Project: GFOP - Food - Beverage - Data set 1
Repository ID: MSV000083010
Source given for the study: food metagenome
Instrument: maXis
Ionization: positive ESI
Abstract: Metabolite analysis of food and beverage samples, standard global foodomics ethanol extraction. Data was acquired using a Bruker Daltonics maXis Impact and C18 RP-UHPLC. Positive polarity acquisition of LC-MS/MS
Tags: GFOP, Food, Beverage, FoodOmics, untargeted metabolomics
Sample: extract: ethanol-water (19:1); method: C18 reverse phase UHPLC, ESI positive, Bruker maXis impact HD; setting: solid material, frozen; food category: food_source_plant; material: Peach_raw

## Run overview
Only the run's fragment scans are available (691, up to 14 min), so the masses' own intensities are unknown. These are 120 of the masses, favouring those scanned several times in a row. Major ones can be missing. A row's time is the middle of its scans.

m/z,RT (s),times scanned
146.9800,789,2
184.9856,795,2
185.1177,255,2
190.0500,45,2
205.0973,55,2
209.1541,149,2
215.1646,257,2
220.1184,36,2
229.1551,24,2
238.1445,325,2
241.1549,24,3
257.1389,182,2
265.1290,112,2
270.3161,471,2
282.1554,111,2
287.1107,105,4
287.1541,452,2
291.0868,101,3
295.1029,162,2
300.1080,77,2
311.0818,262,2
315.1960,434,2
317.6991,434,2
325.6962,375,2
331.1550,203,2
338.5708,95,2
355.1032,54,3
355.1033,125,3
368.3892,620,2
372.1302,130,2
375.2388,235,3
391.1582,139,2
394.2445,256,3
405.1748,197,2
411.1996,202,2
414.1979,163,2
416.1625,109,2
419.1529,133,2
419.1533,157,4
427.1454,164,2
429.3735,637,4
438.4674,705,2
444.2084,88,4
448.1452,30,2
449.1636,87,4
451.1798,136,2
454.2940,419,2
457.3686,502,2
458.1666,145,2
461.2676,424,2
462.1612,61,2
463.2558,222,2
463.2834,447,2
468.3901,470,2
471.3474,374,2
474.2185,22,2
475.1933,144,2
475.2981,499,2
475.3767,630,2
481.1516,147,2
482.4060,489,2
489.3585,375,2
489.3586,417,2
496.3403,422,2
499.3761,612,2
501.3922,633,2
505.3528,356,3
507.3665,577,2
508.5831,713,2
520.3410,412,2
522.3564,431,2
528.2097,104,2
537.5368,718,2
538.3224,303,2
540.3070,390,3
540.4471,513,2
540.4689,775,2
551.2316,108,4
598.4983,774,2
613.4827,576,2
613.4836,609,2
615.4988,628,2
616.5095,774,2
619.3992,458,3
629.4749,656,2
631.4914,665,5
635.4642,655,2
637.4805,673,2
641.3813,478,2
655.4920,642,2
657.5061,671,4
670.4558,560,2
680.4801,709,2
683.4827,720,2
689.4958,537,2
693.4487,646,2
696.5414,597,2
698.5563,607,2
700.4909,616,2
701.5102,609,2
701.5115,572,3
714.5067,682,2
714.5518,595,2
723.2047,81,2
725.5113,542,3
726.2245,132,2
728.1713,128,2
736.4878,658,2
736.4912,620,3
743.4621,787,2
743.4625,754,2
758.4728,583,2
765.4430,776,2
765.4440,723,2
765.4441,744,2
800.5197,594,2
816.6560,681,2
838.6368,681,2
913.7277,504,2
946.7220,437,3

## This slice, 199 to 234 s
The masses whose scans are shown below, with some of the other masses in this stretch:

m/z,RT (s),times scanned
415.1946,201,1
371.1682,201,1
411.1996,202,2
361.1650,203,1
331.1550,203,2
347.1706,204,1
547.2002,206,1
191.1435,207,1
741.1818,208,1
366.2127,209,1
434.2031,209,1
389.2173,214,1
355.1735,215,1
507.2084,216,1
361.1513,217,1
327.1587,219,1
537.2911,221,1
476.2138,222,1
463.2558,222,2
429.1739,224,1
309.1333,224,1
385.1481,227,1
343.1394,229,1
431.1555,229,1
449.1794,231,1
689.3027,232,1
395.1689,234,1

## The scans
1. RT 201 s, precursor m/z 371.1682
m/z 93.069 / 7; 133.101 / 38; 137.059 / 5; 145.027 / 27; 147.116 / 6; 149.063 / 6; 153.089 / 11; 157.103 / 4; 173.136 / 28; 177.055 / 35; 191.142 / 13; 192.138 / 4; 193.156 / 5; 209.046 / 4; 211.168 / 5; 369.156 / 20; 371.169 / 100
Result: Small ions: 147.116 C11H15+, 133.101 C10H13+, 93.069 C7H9+.

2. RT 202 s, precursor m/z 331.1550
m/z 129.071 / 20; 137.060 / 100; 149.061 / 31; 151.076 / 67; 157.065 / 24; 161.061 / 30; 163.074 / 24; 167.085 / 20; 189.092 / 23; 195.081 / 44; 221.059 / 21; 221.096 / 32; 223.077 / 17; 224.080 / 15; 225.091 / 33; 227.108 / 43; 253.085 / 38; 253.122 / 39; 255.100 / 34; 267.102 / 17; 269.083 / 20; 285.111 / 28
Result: Ion C19H23O5+, likely [M+H]+ of C19H22O5; structure open.
Peaks:
- 137.060 C8H9O2+
- 151.076 C9H11O2+
- 157.065 C11H9O+
- 161.061 C10H9O2+
- 167.085 C13H11+
- 195.081 C14H11O+
- 221.096 C16H13O+
- 225.091 C15H13O2+
- 253.085 C16H13O3+
- 253.122 C17H17O2+ loss of C2H6O3
- 255.100 C16H15O3+ loss of C3H8O2
- 267.102 C17H15O3+
- 285.111 C17H17O4+ loss of C2H6O

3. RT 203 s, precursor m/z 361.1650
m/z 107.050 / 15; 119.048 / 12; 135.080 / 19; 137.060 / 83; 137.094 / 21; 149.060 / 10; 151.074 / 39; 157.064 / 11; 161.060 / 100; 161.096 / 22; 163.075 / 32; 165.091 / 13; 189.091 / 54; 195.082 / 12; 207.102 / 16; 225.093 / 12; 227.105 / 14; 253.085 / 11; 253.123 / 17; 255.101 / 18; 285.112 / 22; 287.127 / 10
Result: Ion formula C20H25O6+; adduct and structure open.
Peaks:
- 107.050 C7H7O+
- 119.048 C8H7O+
- 135.080 C9H11O+
- 137.060 C8H9O2+
- 149.060 C9H9O2+
- 151.074 C9H11O2+
- 157.064 C11H9O+
- 161.060 C10H9O2+
- 161.096 C11H13O+
- 163.075 C10H11O2+
- 165.091 C10H13O2+
- 189.091 C12H13O2+
- 207.102 C12H15O3+
- 253.123 C17H17O2+
- 255.101 C16H15O3+
- 285.112 C17H17O4+ loss of C3H8O2
- 287.127 C17H19O4+ loss of C3H6O2

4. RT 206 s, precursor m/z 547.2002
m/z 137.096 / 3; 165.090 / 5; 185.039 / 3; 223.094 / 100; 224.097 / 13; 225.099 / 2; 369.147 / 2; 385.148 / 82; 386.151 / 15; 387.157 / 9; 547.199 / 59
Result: Ion C22H36NaO14+, likely [M+Na]+ of C22H36O14; structure open.
Peaks:
- 165.090 C10H13O2+
- 223.094 C10H16NaO4+
- 385.148 C16H26NaO9+
- 547.199 C22H36NaO14+ (precursor)

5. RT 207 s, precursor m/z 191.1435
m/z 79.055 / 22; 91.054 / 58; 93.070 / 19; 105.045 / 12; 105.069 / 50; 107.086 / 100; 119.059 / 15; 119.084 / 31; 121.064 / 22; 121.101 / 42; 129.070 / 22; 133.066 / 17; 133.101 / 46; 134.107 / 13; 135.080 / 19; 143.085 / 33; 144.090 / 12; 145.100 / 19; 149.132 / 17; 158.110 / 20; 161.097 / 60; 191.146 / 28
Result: Ion formula C13H19O+; adduct and structure open.
Peaks:
- 79.055 C6H7+
- 91.054 C7H7+
- 93.070 C7H9+ loss of C6H10O
- 105.069 C8H9+ loss of C5H10O
- 107.086 C8H11+ loss of C5H8O
- 121.101 C9H13+ loss of C4H6O
- 129.070 C10H9+
- 133.101 C10H13+ loss of C3H6O
- 135.080 C9H11O+ loss of C4H8
- 143.085 C11H11+
- 149.132 C11H17+ loss of C2H2O
- 158.110 C12H14+•
- 161.097 C11H13O+ loss of C2H6

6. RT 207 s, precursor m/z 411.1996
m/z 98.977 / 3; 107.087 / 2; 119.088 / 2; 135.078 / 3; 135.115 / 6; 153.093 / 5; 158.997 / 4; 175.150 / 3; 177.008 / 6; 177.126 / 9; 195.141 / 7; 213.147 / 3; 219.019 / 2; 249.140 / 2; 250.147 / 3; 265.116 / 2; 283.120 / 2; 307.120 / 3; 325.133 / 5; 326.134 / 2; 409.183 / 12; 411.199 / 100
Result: Ion formula C19H32NaO8+; adduct and structure open. This ion alone may not settle the call.

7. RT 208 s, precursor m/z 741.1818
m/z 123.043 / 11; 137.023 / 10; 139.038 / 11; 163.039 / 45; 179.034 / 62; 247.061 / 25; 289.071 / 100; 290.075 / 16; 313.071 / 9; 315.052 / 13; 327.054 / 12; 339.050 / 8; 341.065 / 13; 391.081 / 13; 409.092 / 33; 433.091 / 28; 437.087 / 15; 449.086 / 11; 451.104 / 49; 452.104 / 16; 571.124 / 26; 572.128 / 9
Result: Likely cinchonain IIa, O=C1CC(c2ccc(O)c(O)c2)c2c(cc(O)c3c2OC(c2ccc(O)c(O)c2)C(O)C3c2c(O)cc(O)c3c2OC(c2ccc(O)c(O)c2)C(O)C3)O1 (C39H32O15, [M+H]+). Class: Flavonoids.
Chance of each structure for C39H32O15 [M+H]+:
- 74% cinchonain IIa, O=C1CC(c2ccc(O)c(O)c2)c2c(cc(O)c3c2OC(c2ccc(O)c(O)c2)C(O)C3c2c(O)cc(O)c3c2OC(c2ccc(O)c(O)c2)C(O)C3)O1
- 26% not listed
Peaks:
- 137.023 C7H5O3+
- 139.038 C7H7O3+
- 163.039 C9H7O3+
- 179.034 C9H7O4+
- 247.061 C13H11O5+
- 289.071 C15H13O6+
- 313.071 C17H13O6+
- 327.054 C10H15O12+
- 339.050 C18H11O7+
- 341.065 C18H13O7+
- 391.081 C22H15O7+
- 409.092 C22H17O8+
- 433.091 C24H17O8+
- 437.087 C23H17O9+
- 449.086 C24H17O9+
- 451.104 C24H19O9+
- 571.124 C31H23O11+

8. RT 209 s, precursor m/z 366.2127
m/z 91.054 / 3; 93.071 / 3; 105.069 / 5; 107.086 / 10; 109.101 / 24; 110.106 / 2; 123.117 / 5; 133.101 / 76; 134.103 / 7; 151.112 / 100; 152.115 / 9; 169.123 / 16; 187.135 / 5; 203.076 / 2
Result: Ion C16H32NO8+, likely [M+NH4]+ of C16H28O8; structure open.
Peaks:
- 107.086 C8H11+
- 109.101 C8H13+
- 123.117 C9H15+
- 133.101 C10H13+
- 151.112 C10H15O+
- 169.123 C10H17O2+

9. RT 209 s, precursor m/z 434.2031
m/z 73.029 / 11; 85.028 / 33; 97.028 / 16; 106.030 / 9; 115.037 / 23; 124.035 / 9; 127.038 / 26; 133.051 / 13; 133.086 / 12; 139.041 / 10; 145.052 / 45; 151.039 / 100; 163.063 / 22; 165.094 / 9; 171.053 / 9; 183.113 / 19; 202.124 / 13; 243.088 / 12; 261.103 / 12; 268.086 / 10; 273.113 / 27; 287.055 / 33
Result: Ion formula C19H32NO10+; adduct and structure open.
Peaks:
- 73.029 C3H5O2+
- 85.028 C4H5O2+
- 97.028 C5H5O2+
- 133.086 C6H13O3+
- 151.039 C8H7O3+
- 163.063 C9H9NO2+•
- 273.113 C16H17O4+

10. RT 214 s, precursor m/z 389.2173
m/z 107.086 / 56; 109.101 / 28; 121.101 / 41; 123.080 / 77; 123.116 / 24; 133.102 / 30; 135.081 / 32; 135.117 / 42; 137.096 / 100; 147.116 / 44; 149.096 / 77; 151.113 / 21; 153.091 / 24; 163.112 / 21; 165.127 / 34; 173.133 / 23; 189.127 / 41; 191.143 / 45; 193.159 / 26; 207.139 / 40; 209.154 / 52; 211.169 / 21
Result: Ion C19H33O8+, likely [M+H]+ of C19H32O8; structure open.
Peaks:
- 107.086 C8H11+
- 109.101 C8H13+
- 121.101 C9H13+
- 123.080 C8H11O+
- 123.116 C9H15+
- 133.102 C10H13+
- 135.081 C9H11O+
- 135.117 C10H15+
- 137.096 C9H13O+
- 147.116 C11H15+
- 149.096 C10H13O+
- 153.091 C9H13O2+
- 163.112 C11H15O+
- 165.127 C11H17O+
- 173.133 C13H17+
- 189.127 C13H17O+
- 191.143 C13H19O+
- 193.159 C13H21O+
- 207.139 C13H19O2+
- 209.154 C13H21O2+
- 211.169 C13H23O2+

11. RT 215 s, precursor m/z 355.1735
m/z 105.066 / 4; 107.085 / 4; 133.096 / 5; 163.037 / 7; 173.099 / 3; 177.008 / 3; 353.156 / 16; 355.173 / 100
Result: Ion formula C16H28NaO7+; adduct and structure open. A better scan would help confirm this.

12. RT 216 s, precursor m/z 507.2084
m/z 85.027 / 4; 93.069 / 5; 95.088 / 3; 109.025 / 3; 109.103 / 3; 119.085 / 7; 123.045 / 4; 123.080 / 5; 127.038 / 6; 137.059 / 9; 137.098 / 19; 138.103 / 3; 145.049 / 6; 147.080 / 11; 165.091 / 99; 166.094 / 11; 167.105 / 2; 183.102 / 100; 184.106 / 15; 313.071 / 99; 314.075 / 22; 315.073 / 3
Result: Ion formula C22H35O13+; adduct and structure open.
Peaks:
- 93.069 C7H9+
- 119.085 C9H11+
- 123.080 C8H11O+
- 127.038 C6H7O3+
- 137.059 C8H9O2+
- 145.049 C6H9O4+
- 147.080 C10H11O+
- 165.091 C10H13O2+
- 183.102 C10H15O3+

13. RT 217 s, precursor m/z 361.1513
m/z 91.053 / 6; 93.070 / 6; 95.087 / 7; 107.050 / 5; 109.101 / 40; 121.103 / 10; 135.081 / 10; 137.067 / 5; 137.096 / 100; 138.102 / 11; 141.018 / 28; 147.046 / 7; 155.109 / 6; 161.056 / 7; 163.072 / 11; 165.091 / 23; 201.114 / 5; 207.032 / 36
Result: Small ions: 165.091 C10H13O2+, 141.018 C6H5O4+, 137.096 C9H13O+, 135.081 C9H11O+, 109.101 C8H13+, 93.070 C7H9+.

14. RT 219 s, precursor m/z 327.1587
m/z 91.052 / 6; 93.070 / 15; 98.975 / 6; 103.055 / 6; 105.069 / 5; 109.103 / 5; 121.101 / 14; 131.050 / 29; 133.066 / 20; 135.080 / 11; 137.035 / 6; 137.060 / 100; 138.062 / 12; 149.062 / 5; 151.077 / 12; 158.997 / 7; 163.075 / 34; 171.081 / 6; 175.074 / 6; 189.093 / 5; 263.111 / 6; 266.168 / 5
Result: Ion formula probably C20H23O4+. A better scan would help confirm this.
Peaks:
- 93.070 C7H9+
- 103.055 C8H7+
- 105.069 C8H9+
- 121.101 C9H13+
- 133.066 C9H9O+
- 135.080 C9H11O+
- 137.060 C8H9O2+
- 163.075 C10H11O2+
- 171.081 C12H11O+

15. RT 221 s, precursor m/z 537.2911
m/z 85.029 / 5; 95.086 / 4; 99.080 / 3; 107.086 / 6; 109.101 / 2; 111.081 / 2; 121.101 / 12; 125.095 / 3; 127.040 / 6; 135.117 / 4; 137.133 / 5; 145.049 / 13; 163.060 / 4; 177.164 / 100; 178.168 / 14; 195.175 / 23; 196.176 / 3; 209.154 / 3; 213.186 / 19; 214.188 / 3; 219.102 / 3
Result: Ion formula C25H45O12+; adduct and structure open.
Peaks:
- 85.029 C4H5O2+
- 107.086 C8H11+
- 121.101 C9H13+
- 127.040 C6H7O3+
- 135.117 C10H15+
- 137.133 C10H17+
- 145.049 C6H9O4+
- 163.060 C6H11O5+
- 177.164 C13H21+
- 195.175 C13H23O+
- 213.186 C13H25O2+

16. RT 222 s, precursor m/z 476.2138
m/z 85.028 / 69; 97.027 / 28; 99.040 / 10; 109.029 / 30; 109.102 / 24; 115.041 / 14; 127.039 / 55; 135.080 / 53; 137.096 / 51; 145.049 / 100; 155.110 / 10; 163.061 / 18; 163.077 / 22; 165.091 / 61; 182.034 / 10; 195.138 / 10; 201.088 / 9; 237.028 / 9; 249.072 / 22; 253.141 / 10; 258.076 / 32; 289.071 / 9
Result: Ion formula C21H34NO11+; adduct and structure open.
Peaks:
- 85.028 C4H5O2+
- 109.029 C6H5O2+
- 127.039 C6H7O3+
- 135.080 C9H11O+
- 137.096 C9H13O+
- 145.049 C6H9O4+
- 163.061 C6H11O5+
- 165.091 C10H13O2+
- 195.138 C12H19O2+
- 258.076 C14H12NO4+

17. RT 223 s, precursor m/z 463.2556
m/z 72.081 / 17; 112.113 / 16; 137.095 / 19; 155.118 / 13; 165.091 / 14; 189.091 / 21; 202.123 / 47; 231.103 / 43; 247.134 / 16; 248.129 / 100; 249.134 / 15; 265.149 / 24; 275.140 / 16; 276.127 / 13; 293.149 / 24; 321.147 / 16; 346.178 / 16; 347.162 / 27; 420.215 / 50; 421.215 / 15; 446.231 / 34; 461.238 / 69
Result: Ion C23H35N4O6+, likely [M+H]+ of C23H34N4O6; structure open.
Peaks:
- 72.081 C4H10N+
- 112.113 C7H14N+
- 155.118 C8H15N2O+
- 165.091 C10H13O2+
- 189.091 C12H13O2+
- 202.123 C13H16NO+
- 231.103 C14H15O3+
- 248.129 C14H18NO3+
- 293.149 C15H21N2O4+
- 347.162 C21H21N3O2+•

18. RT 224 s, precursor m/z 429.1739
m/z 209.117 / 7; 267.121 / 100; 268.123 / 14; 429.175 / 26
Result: Ion C18H30NaO10+, likely [M+Na]+ of C18H30O10; structure open. Class: Fatty Acyls.
Peaks:
- 209.117 C12H17O3+
- 267.121 C12H20NaO5+
- 429.175 C18H30NaO10+ (precursor)

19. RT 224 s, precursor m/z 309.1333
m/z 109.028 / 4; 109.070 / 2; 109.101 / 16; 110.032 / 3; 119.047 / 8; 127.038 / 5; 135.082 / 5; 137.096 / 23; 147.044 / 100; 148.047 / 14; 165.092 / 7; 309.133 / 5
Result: Ion formula probably C16H21O6+.
Peaks:
- 109.101 C8H13+
- 137.096 C9H13O+
- 147.044 C9H7O2+
- 309.133 C16H21O6+ (precursor)

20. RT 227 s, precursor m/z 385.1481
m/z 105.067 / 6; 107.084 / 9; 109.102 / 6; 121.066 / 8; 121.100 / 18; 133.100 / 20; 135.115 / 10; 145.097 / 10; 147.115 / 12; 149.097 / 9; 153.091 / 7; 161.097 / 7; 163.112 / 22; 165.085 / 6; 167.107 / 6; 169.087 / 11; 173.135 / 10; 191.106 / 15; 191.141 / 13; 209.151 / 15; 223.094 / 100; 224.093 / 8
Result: Ion formula C16H26NaO9+; adduct and structure open.
Peaks:
- 109.102 C8H13+
- 153.091 C9H13O2+
- 161.097 C11H13O+
- 163.112 C11H15O+
- 167.107 C10H15O2+
- 169.087 C9H13O3+
- 191.106 C12H15O2+
- 191.141 C11H20NaO+
- 209.151 C11H22NaO2+
- 223.094 C10H16NaO4+

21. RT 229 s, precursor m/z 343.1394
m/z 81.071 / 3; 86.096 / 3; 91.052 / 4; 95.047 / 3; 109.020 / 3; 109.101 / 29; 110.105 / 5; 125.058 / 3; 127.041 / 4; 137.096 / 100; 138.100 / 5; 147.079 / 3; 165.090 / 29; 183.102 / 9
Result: Ion formula C16H23O8+; adduct and structure open.
Peaks:
- 109.101 C8H13+
- 137.096 C9H13O+
- 165.090 C10H13O2+
- 183.102 C10H15O3+

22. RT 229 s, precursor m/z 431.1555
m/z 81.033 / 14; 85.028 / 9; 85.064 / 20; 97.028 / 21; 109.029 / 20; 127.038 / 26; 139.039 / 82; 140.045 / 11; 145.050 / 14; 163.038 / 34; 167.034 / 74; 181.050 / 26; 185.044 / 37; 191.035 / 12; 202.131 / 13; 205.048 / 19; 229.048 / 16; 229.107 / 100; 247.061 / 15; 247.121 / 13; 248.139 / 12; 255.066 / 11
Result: Ion C19H27O11+, likely [M+H]+ of C19H26O11; structure open.
Peaks:
- 81.033 C5H5O+
- 85.028 C4H5O2+
- 85.064 C5H9O+
- 97.028 C5H5O2+
- 109.029 C6H5O2+
- 127.038 C6H7O3+
- 139.039 C7H7O3+
- 145.050 C6H9O4+
- 163.038 C9H7O3+
- 167.034 C8H7O4+
- 181.050 C9H9O4+
- 185.044 C8H9O5+
- 229.107 C11H17O5+

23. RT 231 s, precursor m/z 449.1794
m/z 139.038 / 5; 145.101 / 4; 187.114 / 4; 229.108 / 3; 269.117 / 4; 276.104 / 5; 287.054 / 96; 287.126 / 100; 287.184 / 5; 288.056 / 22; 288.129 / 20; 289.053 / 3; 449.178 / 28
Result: Ion C21H30NaO9+, likely [M+Na]+ of C21H30O9; structure open.

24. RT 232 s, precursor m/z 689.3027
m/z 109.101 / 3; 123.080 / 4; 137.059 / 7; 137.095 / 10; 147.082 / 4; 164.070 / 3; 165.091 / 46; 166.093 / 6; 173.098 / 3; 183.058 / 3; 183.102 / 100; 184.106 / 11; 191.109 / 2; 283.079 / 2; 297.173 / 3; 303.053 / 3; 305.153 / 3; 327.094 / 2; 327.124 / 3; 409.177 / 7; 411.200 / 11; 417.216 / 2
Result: Ion formula C32H49O16+; adduct and structure open.
Peaks:
- 123.080 C8H11O+
- 137.059 C8H9O2+
- 137.095 C9H13O+
- 165.091 C10H13O2+
- 183.102 C10H15O3+
- 411.200 C21H31O8+

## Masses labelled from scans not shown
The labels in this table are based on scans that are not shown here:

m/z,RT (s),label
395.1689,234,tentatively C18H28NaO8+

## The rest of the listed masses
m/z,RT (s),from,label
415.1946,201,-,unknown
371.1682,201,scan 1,unknown
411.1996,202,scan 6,probably C19H32NaO8+
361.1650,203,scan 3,C20H25O6+
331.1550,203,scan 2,probably C19H22O5 [M+H]+
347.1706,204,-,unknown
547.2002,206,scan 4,probably C22H36O14 [M+Na]+
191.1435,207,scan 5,C13H19O+
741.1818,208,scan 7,"likely cinchonain IIa, C39H32O15 [M+H]+"
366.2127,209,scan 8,probably C16H28O8 [M+NH4]+
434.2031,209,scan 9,C19H32NO10+
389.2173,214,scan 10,probably C19H32O8 [M+H]+
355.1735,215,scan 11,probably C16H28NaO7+
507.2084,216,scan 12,C22H35O13+
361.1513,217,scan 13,unknown
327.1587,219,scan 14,tentatively C20H23O4+
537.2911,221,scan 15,C25H45O12+
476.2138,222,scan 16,C21H34NO11+
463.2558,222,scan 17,probably C23H34N4O6 [M+H]+
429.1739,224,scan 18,probably C18H30O10 [M+Na]+
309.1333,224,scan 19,tentatively C16H21O6+
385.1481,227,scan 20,C16H26NaO9+
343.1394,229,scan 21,C16H23O8+
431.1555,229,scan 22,probably C19H26O11 [M+H]+
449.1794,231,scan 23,probably C21H30O9 [M+Na]+
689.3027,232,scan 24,C32H49O16+